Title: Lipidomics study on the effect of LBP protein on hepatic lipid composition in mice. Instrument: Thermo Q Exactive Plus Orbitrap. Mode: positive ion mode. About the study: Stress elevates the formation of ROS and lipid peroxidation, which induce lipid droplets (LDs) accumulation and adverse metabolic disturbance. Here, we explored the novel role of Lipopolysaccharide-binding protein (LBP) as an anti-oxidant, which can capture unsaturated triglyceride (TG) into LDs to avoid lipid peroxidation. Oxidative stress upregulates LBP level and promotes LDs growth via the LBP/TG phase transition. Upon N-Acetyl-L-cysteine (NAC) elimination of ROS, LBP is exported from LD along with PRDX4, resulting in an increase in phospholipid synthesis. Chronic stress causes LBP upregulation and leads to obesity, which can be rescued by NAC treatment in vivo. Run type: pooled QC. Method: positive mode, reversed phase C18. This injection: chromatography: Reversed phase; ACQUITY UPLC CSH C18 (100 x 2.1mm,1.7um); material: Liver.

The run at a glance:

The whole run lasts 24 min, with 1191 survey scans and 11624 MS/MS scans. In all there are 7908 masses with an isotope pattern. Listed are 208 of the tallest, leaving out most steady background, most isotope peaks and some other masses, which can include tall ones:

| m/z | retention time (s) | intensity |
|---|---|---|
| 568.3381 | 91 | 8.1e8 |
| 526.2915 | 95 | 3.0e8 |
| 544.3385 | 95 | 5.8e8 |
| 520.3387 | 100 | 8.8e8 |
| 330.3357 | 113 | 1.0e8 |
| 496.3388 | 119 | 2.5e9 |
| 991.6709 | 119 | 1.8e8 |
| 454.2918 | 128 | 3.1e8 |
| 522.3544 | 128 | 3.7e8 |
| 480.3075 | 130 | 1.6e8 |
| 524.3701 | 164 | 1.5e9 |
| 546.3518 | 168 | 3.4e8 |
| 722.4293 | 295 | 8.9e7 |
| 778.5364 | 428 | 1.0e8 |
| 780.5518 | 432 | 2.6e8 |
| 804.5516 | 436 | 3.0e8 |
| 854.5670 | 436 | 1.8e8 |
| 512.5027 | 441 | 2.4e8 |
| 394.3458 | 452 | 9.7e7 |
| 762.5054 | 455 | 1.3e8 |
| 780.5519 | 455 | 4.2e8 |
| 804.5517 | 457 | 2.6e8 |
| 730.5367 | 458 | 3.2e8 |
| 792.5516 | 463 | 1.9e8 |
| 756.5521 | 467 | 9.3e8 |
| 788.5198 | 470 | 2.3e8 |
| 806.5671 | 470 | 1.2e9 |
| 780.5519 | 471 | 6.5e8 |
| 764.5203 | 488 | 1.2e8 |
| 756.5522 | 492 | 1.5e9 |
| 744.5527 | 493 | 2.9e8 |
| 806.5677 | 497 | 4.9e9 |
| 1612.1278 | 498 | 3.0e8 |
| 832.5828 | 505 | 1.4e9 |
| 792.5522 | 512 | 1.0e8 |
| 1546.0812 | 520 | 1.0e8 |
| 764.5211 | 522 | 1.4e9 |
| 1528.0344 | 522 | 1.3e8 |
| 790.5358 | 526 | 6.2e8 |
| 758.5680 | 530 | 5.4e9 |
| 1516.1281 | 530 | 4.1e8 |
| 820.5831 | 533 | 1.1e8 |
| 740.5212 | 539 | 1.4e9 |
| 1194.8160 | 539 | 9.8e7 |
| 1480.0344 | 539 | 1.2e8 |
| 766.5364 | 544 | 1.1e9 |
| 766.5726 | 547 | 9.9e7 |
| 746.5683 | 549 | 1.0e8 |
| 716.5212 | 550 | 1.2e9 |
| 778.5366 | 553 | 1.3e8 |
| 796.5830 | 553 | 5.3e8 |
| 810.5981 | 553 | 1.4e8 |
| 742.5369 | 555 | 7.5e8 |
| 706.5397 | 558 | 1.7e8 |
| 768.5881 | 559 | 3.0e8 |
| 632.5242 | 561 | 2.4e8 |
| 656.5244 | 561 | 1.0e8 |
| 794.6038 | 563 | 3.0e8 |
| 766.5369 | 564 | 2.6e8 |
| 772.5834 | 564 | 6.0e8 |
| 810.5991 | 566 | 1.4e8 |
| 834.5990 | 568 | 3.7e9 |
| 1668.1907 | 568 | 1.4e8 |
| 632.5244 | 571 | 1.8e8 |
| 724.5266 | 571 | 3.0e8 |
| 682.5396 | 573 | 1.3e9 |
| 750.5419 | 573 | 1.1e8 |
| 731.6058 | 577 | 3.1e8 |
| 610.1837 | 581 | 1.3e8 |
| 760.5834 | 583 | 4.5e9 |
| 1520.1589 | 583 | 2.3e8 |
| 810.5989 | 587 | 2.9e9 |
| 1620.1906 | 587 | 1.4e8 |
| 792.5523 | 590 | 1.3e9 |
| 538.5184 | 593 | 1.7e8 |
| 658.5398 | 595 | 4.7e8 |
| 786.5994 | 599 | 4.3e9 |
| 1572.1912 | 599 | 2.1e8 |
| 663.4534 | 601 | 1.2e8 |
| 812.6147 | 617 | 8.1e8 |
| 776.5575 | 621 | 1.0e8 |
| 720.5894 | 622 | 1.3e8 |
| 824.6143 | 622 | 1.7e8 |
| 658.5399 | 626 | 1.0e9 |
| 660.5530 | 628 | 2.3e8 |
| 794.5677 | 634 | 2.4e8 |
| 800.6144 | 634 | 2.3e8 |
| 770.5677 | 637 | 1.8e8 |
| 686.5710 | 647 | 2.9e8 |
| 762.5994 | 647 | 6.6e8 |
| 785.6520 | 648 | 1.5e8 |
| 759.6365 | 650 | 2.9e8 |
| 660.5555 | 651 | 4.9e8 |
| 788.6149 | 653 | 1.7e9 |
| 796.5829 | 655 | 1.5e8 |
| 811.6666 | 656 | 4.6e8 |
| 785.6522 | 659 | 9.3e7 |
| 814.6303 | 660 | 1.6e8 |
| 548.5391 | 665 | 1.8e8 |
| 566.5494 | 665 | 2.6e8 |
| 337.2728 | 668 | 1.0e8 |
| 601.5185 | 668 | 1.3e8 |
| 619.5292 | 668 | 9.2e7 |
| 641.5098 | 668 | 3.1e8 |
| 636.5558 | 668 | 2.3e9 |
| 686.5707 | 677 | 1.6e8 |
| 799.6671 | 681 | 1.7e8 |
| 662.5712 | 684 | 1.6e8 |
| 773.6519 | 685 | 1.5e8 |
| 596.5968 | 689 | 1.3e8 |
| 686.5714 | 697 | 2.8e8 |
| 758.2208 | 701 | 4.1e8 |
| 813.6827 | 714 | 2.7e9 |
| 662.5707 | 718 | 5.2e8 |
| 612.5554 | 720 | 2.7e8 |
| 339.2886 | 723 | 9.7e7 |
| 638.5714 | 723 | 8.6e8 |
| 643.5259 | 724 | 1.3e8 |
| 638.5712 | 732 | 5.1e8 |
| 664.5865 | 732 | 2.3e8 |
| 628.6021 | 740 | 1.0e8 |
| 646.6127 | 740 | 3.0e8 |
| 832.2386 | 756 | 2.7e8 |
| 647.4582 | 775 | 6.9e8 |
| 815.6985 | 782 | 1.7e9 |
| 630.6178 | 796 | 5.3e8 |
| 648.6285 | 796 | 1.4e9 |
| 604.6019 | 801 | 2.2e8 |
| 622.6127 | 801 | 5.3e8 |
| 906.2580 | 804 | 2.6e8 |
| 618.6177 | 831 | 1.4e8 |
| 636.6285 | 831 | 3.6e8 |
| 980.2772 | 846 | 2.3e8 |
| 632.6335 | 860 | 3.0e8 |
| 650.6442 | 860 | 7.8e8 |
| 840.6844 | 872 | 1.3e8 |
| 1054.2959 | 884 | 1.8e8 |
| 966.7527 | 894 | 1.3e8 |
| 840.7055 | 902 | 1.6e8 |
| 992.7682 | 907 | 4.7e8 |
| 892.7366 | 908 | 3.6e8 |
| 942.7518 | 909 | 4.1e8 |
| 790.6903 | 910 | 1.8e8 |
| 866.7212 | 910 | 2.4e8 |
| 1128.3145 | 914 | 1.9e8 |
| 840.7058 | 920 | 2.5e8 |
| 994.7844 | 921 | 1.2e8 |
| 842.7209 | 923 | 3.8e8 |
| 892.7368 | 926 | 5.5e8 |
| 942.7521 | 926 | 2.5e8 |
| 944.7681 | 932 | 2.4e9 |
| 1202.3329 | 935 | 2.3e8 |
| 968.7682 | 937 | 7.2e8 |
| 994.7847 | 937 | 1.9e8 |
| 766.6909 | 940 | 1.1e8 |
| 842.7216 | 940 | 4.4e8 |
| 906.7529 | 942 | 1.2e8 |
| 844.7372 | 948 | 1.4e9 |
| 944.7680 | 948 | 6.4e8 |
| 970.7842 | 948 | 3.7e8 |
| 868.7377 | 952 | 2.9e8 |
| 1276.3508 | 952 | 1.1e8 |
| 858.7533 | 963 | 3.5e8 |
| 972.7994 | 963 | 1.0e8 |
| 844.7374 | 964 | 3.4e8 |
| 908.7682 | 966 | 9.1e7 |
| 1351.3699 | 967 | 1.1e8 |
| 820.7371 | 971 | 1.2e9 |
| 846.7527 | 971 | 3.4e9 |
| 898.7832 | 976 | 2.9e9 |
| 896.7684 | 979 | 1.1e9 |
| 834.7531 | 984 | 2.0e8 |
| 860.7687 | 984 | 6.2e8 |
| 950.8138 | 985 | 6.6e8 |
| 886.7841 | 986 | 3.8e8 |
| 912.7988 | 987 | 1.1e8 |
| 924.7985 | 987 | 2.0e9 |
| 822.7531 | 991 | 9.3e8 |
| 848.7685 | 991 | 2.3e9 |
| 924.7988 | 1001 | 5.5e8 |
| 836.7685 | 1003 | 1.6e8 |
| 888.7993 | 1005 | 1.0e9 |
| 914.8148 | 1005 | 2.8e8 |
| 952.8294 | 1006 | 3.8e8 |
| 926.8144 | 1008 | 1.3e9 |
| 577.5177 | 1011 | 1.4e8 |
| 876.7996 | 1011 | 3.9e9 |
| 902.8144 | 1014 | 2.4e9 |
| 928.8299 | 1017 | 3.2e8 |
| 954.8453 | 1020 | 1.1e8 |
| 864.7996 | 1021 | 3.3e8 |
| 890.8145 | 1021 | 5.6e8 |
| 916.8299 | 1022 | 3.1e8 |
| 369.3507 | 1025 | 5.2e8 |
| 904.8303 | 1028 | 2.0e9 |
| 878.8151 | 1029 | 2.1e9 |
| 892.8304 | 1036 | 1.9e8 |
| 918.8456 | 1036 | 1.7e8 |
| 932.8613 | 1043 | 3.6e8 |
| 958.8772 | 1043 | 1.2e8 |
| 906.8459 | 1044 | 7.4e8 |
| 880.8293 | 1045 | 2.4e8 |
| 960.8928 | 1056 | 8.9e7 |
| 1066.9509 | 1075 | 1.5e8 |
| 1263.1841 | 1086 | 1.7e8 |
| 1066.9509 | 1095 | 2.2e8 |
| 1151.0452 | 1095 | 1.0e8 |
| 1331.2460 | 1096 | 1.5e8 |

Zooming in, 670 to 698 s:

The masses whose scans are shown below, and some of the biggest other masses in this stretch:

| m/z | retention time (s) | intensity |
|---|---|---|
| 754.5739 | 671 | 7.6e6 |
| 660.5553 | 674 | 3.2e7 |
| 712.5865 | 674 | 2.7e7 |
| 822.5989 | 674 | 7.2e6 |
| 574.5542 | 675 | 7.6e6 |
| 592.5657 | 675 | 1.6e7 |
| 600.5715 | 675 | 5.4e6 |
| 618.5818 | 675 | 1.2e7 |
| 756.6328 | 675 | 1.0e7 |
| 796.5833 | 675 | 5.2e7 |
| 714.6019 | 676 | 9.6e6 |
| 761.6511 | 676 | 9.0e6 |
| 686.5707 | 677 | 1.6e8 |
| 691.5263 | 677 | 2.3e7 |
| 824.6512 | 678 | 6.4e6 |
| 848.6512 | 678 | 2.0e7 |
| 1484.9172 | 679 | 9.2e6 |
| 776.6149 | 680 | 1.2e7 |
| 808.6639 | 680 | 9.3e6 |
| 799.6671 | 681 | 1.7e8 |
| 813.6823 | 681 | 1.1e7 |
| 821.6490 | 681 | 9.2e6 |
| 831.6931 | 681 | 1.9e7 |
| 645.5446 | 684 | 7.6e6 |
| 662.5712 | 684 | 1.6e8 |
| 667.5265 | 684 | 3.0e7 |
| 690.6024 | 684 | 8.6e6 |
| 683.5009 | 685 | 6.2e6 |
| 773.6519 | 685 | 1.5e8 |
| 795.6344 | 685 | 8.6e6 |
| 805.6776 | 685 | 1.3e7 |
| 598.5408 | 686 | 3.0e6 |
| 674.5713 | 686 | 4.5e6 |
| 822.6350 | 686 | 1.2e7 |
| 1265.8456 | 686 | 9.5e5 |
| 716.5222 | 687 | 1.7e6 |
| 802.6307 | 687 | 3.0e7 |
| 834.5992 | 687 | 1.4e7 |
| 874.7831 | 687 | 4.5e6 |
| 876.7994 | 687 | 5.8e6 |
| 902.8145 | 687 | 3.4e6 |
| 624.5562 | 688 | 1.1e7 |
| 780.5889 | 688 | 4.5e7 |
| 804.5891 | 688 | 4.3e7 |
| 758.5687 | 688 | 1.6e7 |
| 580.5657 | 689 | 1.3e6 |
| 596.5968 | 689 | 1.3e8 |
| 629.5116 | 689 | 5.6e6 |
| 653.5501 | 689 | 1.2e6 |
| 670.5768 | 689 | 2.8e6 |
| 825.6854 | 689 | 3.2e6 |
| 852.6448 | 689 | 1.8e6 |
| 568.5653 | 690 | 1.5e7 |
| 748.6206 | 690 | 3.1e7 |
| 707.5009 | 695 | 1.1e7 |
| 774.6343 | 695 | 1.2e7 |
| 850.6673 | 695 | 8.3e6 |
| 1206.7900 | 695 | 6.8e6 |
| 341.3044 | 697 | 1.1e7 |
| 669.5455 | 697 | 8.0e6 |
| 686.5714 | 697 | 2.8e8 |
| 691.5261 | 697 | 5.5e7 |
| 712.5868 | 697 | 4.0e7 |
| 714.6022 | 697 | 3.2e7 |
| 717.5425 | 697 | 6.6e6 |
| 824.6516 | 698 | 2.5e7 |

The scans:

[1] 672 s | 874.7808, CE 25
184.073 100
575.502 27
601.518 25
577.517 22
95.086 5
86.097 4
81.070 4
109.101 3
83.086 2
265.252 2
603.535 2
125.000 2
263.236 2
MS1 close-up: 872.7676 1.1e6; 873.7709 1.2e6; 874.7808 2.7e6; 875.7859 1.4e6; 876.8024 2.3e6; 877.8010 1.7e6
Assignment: [M+NH4]+ of TG 52:3, C55H100O6 (rule-based lipid annotation). Only the total of carbons and double bonds is known.
Assigned peaks: 601.518 C39H69O4+; 95.086 C7H11+; 81.070 C6H9+

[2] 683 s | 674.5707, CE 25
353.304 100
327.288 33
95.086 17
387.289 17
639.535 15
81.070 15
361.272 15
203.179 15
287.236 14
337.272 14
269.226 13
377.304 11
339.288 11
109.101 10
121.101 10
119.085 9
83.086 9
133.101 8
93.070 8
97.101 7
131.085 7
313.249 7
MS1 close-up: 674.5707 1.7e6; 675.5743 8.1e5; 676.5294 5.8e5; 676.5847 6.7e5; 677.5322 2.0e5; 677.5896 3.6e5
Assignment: Lipid: DG 39:5 (C42H72O5, [M+NH4]+). Sum composition; the individual chains are not resolved.
Assigned peaks: 639.535 C42H71O4+ (loss of H2O + NH3); 387.289 C25H39O3+; 377.304 C24H41O3+; 203.179 C15H23+; 133.101 C10H13+; 131.085 C10H11+; 121.101 C9H13+; 119.085 C9H11+; 109.101 C8H13+; 97.101 C7H13+; 95.086 C7H11+; 93.070 C7H9+; 83.086 C6H11+; 81.070 C6H9+

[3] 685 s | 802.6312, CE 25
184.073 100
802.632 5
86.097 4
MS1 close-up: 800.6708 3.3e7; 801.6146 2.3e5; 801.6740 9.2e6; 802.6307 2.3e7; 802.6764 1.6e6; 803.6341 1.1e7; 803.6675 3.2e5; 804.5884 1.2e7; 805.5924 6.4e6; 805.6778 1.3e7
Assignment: [M+H]+ of PC 37:1, C45H88NO8P.
Assigned peaks: 802.632 C45H89NO8P+ (precursor); 184.073 C5H15NO4P+

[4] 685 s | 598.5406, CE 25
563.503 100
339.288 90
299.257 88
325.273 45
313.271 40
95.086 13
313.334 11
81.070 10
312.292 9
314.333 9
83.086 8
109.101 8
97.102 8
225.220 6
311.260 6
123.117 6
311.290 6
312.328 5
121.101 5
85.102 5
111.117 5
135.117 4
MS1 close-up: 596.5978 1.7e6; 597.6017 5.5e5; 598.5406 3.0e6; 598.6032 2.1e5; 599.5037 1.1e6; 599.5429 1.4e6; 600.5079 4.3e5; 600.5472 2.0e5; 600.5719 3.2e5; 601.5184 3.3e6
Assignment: Level 3: DG 33:1 | C36H68O5 | [M+NH4]+.
Assigned peaks: 563.503 C36H67O4+ (loss of H2O + NH3); 312.328 C20H42NO+; 312.292 C19H38NO2+; 311.260 C19H35O3+; 135.117 C10H15+; 123.117 C9H15+; 121.101 C9H13+; 111.117 C8H15+; 109.101 C8H13+; 97.102 C7H13+; 95.086 C7H11+; 85.102 C6H13+; 83.086 C6H11+; 81.070 C6H9+

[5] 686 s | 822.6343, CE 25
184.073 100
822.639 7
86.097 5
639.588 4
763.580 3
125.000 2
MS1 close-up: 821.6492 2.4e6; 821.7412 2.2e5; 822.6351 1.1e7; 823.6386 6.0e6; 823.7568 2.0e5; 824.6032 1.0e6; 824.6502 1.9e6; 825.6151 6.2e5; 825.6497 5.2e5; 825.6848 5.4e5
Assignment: Level 3: PC O-40:5 | C48H88NO7P | [M+H]+. Only the total of carbons and double bonds is known.
Assigned peaks: 822.639 C48H89NO7P+ (precursor); 184.073 C5H15NO4P+; 86.097 C5H12N+

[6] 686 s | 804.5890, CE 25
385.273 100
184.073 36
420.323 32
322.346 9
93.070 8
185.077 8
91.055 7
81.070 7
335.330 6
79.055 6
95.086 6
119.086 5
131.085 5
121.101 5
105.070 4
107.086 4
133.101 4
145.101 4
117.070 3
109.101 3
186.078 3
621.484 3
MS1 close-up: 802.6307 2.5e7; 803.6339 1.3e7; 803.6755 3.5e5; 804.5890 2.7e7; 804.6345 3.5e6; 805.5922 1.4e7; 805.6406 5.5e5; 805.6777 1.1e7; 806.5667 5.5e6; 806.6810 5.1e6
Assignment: Ion formula C47H83NO7P+; adduct and structure open. Likely class: Glycerophospholipids.
Assigned peaks: 420.323 C22H47NO4P+; 385.273 C18H42O6P+; 335.330 C23H43O+; 184.073 C5H15NO4P+; 133.101 C10H13+; 131.085 C10H11+; 121.101 C9H13+; 119.086 C9H11+; 107.086 C8H11+; 105.070 C8H9+; 95.086 C7H11+; 93.070 C7H9+; 91.055 C7H7+; 81.070 C6H9+; 79.055 C6H7+

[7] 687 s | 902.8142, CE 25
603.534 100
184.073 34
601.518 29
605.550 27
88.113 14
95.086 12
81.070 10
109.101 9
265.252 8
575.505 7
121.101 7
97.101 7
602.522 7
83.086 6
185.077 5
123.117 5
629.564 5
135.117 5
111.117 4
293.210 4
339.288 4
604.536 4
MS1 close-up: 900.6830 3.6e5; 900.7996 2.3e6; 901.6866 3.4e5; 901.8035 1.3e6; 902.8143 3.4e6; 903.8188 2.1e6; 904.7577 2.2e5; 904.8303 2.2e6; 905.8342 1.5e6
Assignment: Formula only (level 4): ion C57H108NO6+; adduct uncertain.
Assigned peaks: 605.550 C39H73O4+; 603.534 C39H71O4+; 601.518 C39H69O4+; 575.505 C37H67O4+; 265.252 C18H33O+; 135.117 C10H15+; 123.117 C9H15+; 121.101 C9H13+; 111.117 C8H15+; 109.101 C8H13+; 97.101 C7H13+; 95.086 C7H11+; 88.113 C5H14N+; 83.086 C6H11+; 81.070 C6H9+

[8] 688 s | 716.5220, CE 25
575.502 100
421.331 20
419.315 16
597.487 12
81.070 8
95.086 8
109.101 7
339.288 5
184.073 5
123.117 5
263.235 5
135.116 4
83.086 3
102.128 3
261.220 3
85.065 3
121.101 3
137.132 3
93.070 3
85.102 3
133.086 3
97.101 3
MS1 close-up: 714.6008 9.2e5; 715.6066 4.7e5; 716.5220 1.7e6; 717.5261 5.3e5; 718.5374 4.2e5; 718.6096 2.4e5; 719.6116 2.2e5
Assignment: Level 3: PE 34:2 | C39H74NO8P | [M+H]+.
Assigned peaks: 597.487 C32H70O7P+ (loss of C7H5NO); 575.502 C37H67O4+ (loss of C2H8NO4P); 421.331 C26H45O4+; 419.315 C26H43O4+; 123.117 C9H15+; 109.101 C8H13+; 95.086 C7H11+; 81.070 C6H9+

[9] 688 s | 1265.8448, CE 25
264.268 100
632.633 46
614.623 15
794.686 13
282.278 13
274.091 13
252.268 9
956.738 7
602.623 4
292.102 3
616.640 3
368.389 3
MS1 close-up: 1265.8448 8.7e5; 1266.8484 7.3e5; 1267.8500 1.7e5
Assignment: Ion formula C65H121N2O21+; adduct and structure open.

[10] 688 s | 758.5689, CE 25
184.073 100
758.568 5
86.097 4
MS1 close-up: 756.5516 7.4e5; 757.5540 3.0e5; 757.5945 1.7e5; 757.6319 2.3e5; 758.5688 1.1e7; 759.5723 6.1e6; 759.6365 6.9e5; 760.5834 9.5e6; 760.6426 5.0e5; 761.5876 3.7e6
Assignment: [M+H]+ of PC 34:2, C42H80NO8P.
Assigned peaks: 758.568 C42H81NO8P+ (precursor); 184.073 C5H15NO4P+

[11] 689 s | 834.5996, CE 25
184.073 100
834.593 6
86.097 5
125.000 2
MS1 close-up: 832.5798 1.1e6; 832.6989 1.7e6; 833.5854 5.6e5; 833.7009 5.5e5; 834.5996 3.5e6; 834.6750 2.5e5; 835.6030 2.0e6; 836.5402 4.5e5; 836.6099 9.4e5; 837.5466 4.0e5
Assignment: [M+H]+ of PC 40:6, C48H84NO8P (rule-based lipid annotation). Sum composition; the individual chains are not resolved.
Assigned peaks: 834.593 C48H85NO8P+ (precursor); 184.073 C5H15NO4P+; 86.097 C5H12N+

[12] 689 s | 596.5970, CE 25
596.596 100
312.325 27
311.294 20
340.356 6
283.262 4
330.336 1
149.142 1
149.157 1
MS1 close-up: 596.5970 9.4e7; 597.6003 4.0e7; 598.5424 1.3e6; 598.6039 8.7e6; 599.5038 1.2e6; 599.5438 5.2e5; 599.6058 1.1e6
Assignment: Ion formula C38H78NO3+; adduct and structure open. This scan alone may not settle the call.

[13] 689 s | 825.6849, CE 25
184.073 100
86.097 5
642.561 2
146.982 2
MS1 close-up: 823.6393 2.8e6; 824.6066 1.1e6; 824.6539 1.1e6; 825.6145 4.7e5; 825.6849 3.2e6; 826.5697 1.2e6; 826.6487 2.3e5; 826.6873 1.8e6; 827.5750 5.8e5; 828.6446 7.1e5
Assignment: Tentatively the lipid SM 43:3;O2 (C48H93N2O6P, [M+H]+).
Assigned peaks: 184.073 C5H15NO4P+; 86.097 C5H12N+

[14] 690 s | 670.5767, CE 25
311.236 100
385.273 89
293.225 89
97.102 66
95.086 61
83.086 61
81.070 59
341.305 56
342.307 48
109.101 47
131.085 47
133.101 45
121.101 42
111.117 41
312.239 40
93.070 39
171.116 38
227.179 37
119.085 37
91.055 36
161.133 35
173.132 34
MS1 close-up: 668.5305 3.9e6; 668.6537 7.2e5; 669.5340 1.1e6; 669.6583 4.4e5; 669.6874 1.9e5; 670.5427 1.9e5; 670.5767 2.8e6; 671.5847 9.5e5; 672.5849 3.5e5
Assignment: Best ion formula, uncertain: C43H76NO4+.
Assigned peaks: 341.305 C21H41O3+; 173.132 C13H17+; 171.116 C13H15+; 161.133 C12H17+; 133.101 C10H13+; 131.085 C10H11+; 121.101 C9H13+; 119.085 C9H11+; 111.117 C8H15+; 109.101 C8H13+; 97.102 C7H13+; 95.086 C7H11+; 93.070 C7H9+; 91.055 C7H7+; 83.086 C6H11+; 81.070 C6H9+

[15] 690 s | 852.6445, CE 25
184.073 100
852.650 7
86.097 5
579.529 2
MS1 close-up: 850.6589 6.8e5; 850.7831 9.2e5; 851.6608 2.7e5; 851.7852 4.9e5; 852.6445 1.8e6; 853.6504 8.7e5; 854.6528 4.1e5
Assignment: Best ion formula, uncertain: C49H91NO8P+.
Assigned peaks: 852.650 C49H91NO8P+ (precursor); 184.073 C5H15NO4P+; 86.097 C5H12N+

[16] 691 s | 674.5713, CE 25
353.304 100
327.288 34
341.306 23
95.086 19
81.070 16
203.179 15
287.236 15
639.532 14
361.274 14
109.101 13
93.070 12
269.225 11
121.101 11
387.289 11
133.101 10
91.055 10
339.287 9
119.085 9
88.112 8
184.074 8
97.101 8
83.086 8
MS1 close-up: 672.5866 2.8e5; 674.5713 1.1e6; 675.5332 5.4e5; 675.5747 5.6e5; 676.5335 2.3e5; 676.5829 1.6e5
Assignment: Level 3: DG 39:5 | C42H72O5 | [M+NH4]+. Only the total of carbons and double bonds is known.
Assigned peaks: 387.289 C25H39O3+; 361.274 C23H37O3+; 341.306 C21H41O3+; 203.179 C15H23+; 133.101 C10H13+; 121.101 C9H13+; 119.085 C9H11+; 109.101 C8H13+; 97.101 C7H13+; 95.086 C7H11+; 93.070 C7H9+; 91.055 C7H7+; 88.112 C5H14N+; 83.086 C6H11+; 81.070 C6H9+

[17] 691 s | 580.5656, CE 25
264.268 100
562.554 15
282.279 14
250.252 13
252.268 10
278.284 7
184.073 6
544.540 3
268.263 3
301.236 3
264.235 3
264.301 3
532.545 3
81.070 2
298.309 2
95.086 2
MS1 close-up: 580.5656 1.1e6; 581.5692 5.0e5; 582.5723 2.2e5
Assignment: [M+H]+ of Cer 18:1;O2/19:0, C37H73NO3 (rule-based lipid annotation).
Assigned peaks: 282.279 C18H36NO+; 278.284 C19H36N+

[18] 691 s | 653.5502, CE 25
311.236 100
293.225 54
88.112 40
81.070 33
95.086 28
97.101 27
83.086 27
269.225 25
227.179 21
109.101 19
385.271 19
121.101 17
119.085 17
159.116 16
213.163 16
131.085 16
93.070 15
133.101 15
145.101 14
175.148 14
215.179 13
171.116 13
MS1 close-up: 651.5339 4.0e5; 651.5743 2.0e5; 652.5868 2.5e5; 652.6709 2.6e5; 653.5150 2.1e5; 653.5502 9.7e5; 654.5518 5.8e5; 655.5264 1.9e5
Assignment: Best ion formula, uncertain: C43H73O4+. Likely class: Glycerolipids.
Assigned peaks: 227.179 C17H23+; 175.148 C13H19+; 145.101 C11H13+; 133.101 C10H13+; 131.085 C10H11+; 121.101 C9H13+; 119.085 C9H11+; 109.101 C8H13+; 97.101 C7H13+; 95.086 C7H11+; 93.070 C7H9+; 83.086 C6H11+; 81.070 C6H9+

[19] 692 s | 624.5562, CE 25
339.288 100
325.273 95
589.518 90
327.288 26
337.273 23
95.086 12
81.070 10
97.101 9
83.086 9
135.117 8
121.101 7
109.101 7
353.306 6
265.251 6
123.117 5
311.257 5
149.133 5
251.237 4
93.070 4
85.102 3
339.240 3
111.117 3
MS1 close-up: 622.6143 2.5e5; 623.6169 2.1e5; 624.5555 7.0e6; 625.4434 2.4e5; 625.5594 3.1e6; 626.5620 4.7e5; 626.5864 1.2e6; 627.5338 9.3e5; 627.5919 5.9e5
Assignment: DG 17:1_18:1, C38H70O5, [M+NH4]+; diacylglycerol by its class-specific fragments.
Assigned peaks: 589.518 C38H69O4+ (loss of H2O + NH3); 353.306 C22H41O3+; 337.273 C21H37O3+; 149.133 C11H17+; 135.117 C10H15+; 123.117 C9H15+; 121.101 C9H13+; 109.101 C8H13+; 97.101 C7H13+; 95.086 C7H11+; 83.086 C6H11+; 81.070 C6H9+

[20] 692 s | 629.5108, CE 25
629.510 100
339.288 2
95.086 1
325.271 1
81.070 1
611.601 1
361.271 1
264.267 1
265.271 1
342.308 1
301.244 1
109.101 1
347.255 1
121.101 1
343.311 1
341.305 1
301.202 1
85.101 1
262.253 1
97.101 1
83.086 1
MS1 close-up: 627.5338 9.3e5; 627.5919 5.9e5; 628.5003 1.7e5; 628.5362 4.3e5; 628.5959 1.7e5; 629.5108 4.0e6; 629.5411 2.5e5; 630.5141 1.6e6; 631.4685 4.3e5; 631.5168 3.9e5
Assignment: Comes out with scan 19, and together they fit one molecule, C38H70O5, as [M+NH4]+ there and [M+Na]+ here. That would make the ion C38H70NaO5+.
Assigned peaks: 629.510 C38H70NaO5+ (precursor); 361.271 C21H38NaO3+; 347.255 C20H36NaO3+; 341.305 C21H41O3+; 339.288 C19H40NaO3+; 325.271 C18H38NaO3+; 301.202 C16H29O5+; 121.101 C9H13+; 109.101 C8H13+; 97.101 C7H13+; 95.086 C7H11+; 85.101 C6H13+; 83.086 C6H11+; 81.070 C6H9+

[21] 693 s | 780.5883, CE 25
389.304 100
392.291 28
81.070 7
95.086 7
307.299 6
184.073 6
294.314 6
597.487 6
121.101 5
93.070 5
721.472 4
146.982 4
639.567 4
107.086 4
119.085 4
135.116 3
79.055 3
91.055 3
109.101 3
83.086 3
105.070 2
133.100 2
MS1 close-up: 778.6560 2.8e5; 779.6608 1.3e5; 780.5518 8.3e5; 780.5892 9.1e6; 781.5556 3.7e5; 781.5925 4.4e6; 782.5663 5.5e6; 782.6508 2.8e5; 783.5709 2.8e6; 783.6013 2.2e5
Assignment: Ion formula C45H83NO7P+; adduct and structure open. Likely class: Glycerophospholipids.
Assigned peaks: 392.291 C24H40O4+•; 389.304 C25H41O3+; 307.299 C21H39O+; 184.073 C5H15NO4P+; 121.101 C9H13+; 95.086 C7H11+; 93.070 C7H9+; 81.070 C6H9+

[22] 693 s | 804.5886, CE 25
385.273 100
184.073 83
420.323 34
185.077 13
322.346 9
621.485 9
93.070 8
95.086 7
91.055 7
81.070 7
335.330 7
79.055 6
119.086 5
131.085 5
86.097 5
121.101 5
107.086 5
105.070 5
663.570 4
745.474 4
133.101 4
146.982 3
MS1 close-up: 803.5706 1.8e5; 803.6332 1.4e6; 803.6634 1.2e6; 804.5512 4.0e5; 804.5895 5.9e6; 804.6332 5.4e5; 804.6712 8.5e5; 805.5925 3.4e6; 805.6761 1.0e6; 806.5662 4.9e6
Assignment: Ion formula C47H83NO7P+; adduct and structure open. Likely class: Glycerophospholipids.
Assigned peaks: 621.485 C34H70O7P+ (loss of C13H13N); 420.323 C22H47NO4P+; 322.346 C22H44N+; 184.073 C5H15NO4P+; 131.085 C10H11+; 121.101 C9H13+; 119.086 C9H11+; 107.086 C8H11+; 105.070 C8H9+; 95.086 C7H11+; 93.070 C7H9+; 91.055 C7H7+; 86.097 C5H12N+; 81.070 C6H9+; 79.055 C6H7+

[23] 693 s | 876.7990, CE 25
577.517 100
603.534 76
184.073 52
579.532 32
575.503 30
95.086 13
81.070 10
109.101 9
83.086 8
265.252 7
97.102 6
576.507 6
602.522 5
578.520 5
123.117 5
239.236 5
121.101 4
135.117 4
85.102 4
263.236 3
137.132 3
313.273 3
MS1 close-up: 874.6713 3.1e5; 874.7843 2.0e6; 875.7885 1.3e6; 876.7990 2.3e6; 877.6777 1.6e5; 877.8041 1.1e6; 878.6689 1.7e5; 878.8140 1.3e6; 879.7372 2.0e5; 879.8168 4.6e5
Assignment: Lipid: TG 52:2 (C55H102O6, [M+NH4]+). Only the total of carbons and double bonds is known.
Assigned peaks: 603.534 C39H71O4+; 575.503 C37H67O4+; 135.117 C10H15+; 123.117 C9H15+; 121.101 C9H13+; 109.101 C8H13+; 97.102 C7H13+; 95.086 C7H11+; 83.086 C6H11+; 81.070 C6H9+

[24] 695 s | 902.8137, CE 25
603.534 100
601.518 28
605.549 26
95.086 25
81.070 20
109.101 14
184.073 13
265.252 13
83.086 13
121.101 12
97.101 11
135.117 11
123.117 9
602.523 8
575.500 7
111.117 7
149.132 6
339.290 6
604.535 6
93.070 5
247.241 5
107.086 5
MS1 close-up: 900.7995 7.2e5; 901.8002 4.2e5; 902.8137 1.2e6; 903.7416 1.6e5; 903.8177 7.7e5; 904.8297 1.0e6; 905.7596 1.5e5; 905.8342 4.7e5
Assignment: Level 3: TG 54:3 | C57H104O6 | [M+NH4]+.
Assigned peaks: 605.549 C39H73O4+; 603.534 C39H71O4+; 601.518 C39H69O4+; 339.290 C21H39O3+; 265.252 C18H33O+; 247.241 C18H31+; 149.132 C11H17+; 135.117 C10H15+; 123.117 C9H15+; 121.101 C9H13+; 111.117 C8H15+; 109.101 C8H13+; 107.086 C8H11+; 97.101 C7H13+; 95.086 C7H11+; 93.070 C7H9+; 83.086 C6H11+; 81.070 C6H9+

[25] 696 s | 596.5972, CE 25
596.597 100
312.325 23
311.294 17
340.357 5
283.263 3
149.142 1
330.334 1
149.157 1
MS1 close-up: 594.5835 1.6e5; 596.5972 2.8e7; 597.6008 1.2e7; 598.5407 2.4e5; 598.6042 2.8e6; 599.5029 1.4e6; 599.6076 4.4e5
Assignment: Ion formula C38H78NO3+; adduct and structure open. Likely class: Fatty Acyls.
Assigned peaks: 596.597 C38H78NO3+ (precursor); 340.357 C22H46NO+; 312.325 C20H42NO+; 311.294 C20H39O2+; 283.263 C18H35O2+

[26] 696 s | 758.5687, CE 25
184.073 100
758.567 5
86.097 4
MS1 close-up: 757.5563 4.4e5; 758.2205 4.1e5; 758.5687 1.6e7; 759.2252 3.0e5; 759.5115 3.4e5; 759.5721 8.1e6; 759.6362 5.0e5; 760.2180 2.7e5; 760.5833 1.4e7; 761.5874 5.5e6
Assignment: [M+H]+ of PC 34:2, C42H80NO8P.
Assigned peaks: 758.567 C42H81NO8P+ (precursor); 184.073 C5H15NO4P+

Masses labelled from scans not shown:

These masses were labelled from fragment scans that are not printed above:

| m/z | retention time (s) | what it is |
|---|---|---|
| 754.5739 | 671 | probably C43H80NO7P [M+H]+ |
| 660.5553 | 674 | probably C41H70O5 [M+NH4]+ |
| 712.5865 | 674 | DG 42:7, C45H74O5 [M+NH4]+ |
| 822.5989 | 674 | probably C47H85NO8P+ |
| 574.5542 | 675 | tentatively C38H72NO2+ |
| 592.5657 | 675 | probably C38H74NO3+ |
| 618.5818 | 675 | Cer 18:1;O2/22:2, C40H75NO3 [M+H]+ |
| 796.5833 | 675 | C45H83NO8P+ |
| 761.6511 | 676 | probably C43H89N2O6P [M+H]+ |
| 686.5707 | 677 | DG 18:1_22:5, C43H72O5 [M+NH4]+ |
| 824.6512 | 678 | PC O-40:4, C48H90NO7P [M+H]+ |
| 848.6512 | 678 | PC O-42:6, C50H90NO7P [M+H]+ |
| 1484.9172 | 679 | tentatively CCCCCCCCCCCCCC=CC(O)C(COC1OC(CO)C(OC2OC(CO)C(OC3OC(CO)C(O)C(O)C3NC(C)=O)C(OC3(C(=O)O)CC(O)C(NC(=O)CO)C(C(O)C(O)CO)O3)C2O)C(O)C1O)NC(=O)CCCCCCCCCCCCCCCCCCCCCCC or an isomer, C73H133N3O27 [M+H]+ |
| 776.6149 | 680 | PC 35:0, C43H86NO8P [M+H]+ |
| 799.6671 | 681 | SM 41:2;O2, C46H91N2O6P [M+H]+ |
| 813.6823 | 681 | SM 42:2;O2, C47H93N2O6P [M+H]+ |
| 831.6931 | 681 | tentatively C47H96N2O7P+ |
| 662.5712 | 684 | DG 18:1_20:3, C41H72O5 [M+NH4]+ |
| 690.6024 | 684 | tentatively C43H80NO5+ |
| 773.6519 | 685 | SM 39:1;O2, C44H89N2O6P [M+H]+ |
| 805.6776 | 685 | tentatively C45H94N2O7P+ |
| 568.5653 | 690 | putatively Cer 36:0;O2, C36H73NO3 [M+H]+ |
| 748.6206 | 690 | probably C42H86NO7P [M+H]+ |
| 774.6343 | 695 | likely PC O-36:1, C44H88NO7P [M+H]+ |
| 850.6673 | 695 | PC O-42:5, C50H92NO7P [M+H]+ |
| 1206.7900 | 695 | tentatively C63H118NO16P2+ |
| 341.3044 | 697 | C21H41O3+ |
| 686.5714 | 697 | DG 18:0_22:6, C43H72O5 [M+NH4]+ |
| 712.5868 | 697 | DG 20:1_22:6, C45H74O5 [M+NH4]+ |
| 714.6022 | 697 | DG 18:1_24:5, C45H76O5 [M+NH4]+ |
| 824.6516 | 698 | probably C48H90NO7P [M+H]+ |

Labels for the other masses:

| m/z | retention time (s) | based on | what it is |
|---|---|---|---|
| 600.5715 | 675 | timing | probably [M+H-H2O]+ of the molecule that gives 618.5818 (Cer 18:1;O2/22:2) |
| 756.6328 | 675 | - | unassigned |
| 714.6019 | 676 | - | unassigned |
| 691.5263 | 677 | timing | probably [M+Na]+ of the molecule that gives 686.5707 (DG 18:1_22:5) |
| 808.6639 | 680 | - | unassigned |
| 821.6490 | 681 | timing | probably [M+Na]+ of the molecule that gives 799.6671 (SM 41:2;O2) |
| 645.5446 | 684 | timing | probably [M+H]+ of the molecule that gives 662.5712 (DG 18:1_20:3) |
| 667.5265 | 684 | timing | probably [M+Na]+ of the molecule that gives 662.5712 (DG 18:1_20:3) |
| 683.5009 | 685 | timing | probably [M+K]+ of the molecule that gives 662.5712 (DG 18:1_20:3) |
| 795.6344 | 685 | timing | probably [M+Na]+ of the molecule that gives 773.6519 (SM 39:1;O2) |
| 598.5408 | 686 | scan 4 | DG 33:1, C36H68O5 [M+NH4]+ |
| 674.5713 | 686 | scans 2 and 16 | DG 39:5, C42H72O5 [M+NH4]+ |
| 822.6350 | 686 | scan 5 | PC O-40:5, C48H88NO7P [M+H]+ |
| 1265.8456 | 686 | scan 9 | probably C65H121N2O21+ |
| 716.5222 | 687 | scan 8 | PE 34:2, C39H74NO8P [M+H]+ |
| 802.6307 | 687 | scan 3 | PC 37:1, C45H88NO8P [M+H]+ |
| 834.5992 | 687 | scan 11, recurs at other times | PC 40:6, C48H84NO8P [M+H]+ (perhaps background, or a peak's tail) |
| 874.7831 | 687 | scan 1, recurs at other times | TG 52:3, C55H100O6 [M+NH4]+ (perhaps background, or a peak's tail) |
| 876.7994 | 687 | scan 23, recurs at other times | TG 52:2, C55H102O6 [M+NH4]+ (perhaps background, or a peak's tail) |
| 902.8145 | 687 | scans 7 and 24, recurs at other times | TG 54:3, C57H104O6 [M+NH4]+ (perhaps background, or a peak's tail) |
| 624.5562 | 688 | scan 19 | DG 17:1_18:1, C38H70O5 [M+NH4]+ |
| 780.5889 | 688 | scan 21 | C45H83NO7P+ |
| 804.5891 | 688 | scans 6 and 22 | C47H83NO7P+ |
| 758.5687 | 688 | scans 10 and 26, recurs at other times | PC 34:2, C42H80NO8P [M+H]+ (perhaps background, or a peak's tail) |
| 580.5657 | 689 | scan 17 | Cer 18:1;O2/19:0, C37H73NO3 [M+H]+ |
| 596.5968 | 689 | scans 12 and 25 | probably C38H78NO3+ |
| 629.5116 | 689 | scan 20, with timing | probably [M+Na]+ of the molecule that gives 624.5562 (DG 17:1_18:1) |
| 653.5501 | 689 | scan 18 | tentatively C43H73O4+ |
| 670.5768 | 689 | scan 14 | tentatively C43H76NO4+ |
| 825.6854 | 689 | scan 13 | tentatively SM 43:3;O2, C48H93N2O6P [M+H]+ |
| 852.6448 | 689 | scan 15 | tentatively C49H91NO8P+ |
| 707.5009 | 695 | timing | probably [M+K]+ of the molecule that gives 686.5714 (DG 18:0_22:6) |
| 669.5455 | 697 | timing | probably [M+H]+ of the molecule that gives 686.5714 (DG 18:0_22:6) |
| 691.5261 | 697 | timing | probably [M+Na]+ of the molecule that gives 686.5714 (DG 18:0_22:6) |
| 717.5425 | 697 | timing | probably [M+Na]+ of the molecule that gives 712.5868 (DG 20:1_22:6) |

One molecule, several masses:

- At 675 s, 2 masses probably come from one molecule, Cer 18:1;O2/22:2 (C40H75NO3): 618.5818 [M+H]+ and 600.5715 [M+H-H2O]+.
- At 677 s, 2 masses probably come from one molecule, DG 18:1_22:5 (C43H72O5): 686.5707 [M+NH4]+ and 691.5263 [M+Na]+.
- At 681 s, 2 masses probably come from one molecule, SM 41:2;O2 (C46H91N2O6P): 799.6671 [M+H]+ and 821.6490 [M+Na]+.
- At 684 s, 4 masses probably come from one molecule, DG 18:1_20:3 (C41H72O5): 662.5712 [M+NH4]+, 645.5446 [M+H]+, 667.5265 [M+Na]+ and 683.5009 [M+K]+.
- At 685 s, 2 masses probably come from one molecule, SM 39:1;O2 (C44H89N2O6P): 773.6519 [M+H]+ and 795.6344 [M+Na]+.
- At 688 s, 2 masses probably come from one molecule, DG 17:1_18:1 (C38H70O5): 624.5562 [M+NH4]+ and 629.5116 [M+Na]+.
- At 697 s, 4 masses probably come from one molecule, DG 18:0_22:6 (C43H72O5): 686.5714 [M+NH4]+, 669.5455 [M+H]+, 691.5261 [M+Na]+ and 707.5009 [M+K]+.
- At 697 s, 2 masses probably come from one molecule, DG 20:1_22:6 (C45H74O5): 712.5868 [M+NH4]+ and 717.5425 [M+Na]+.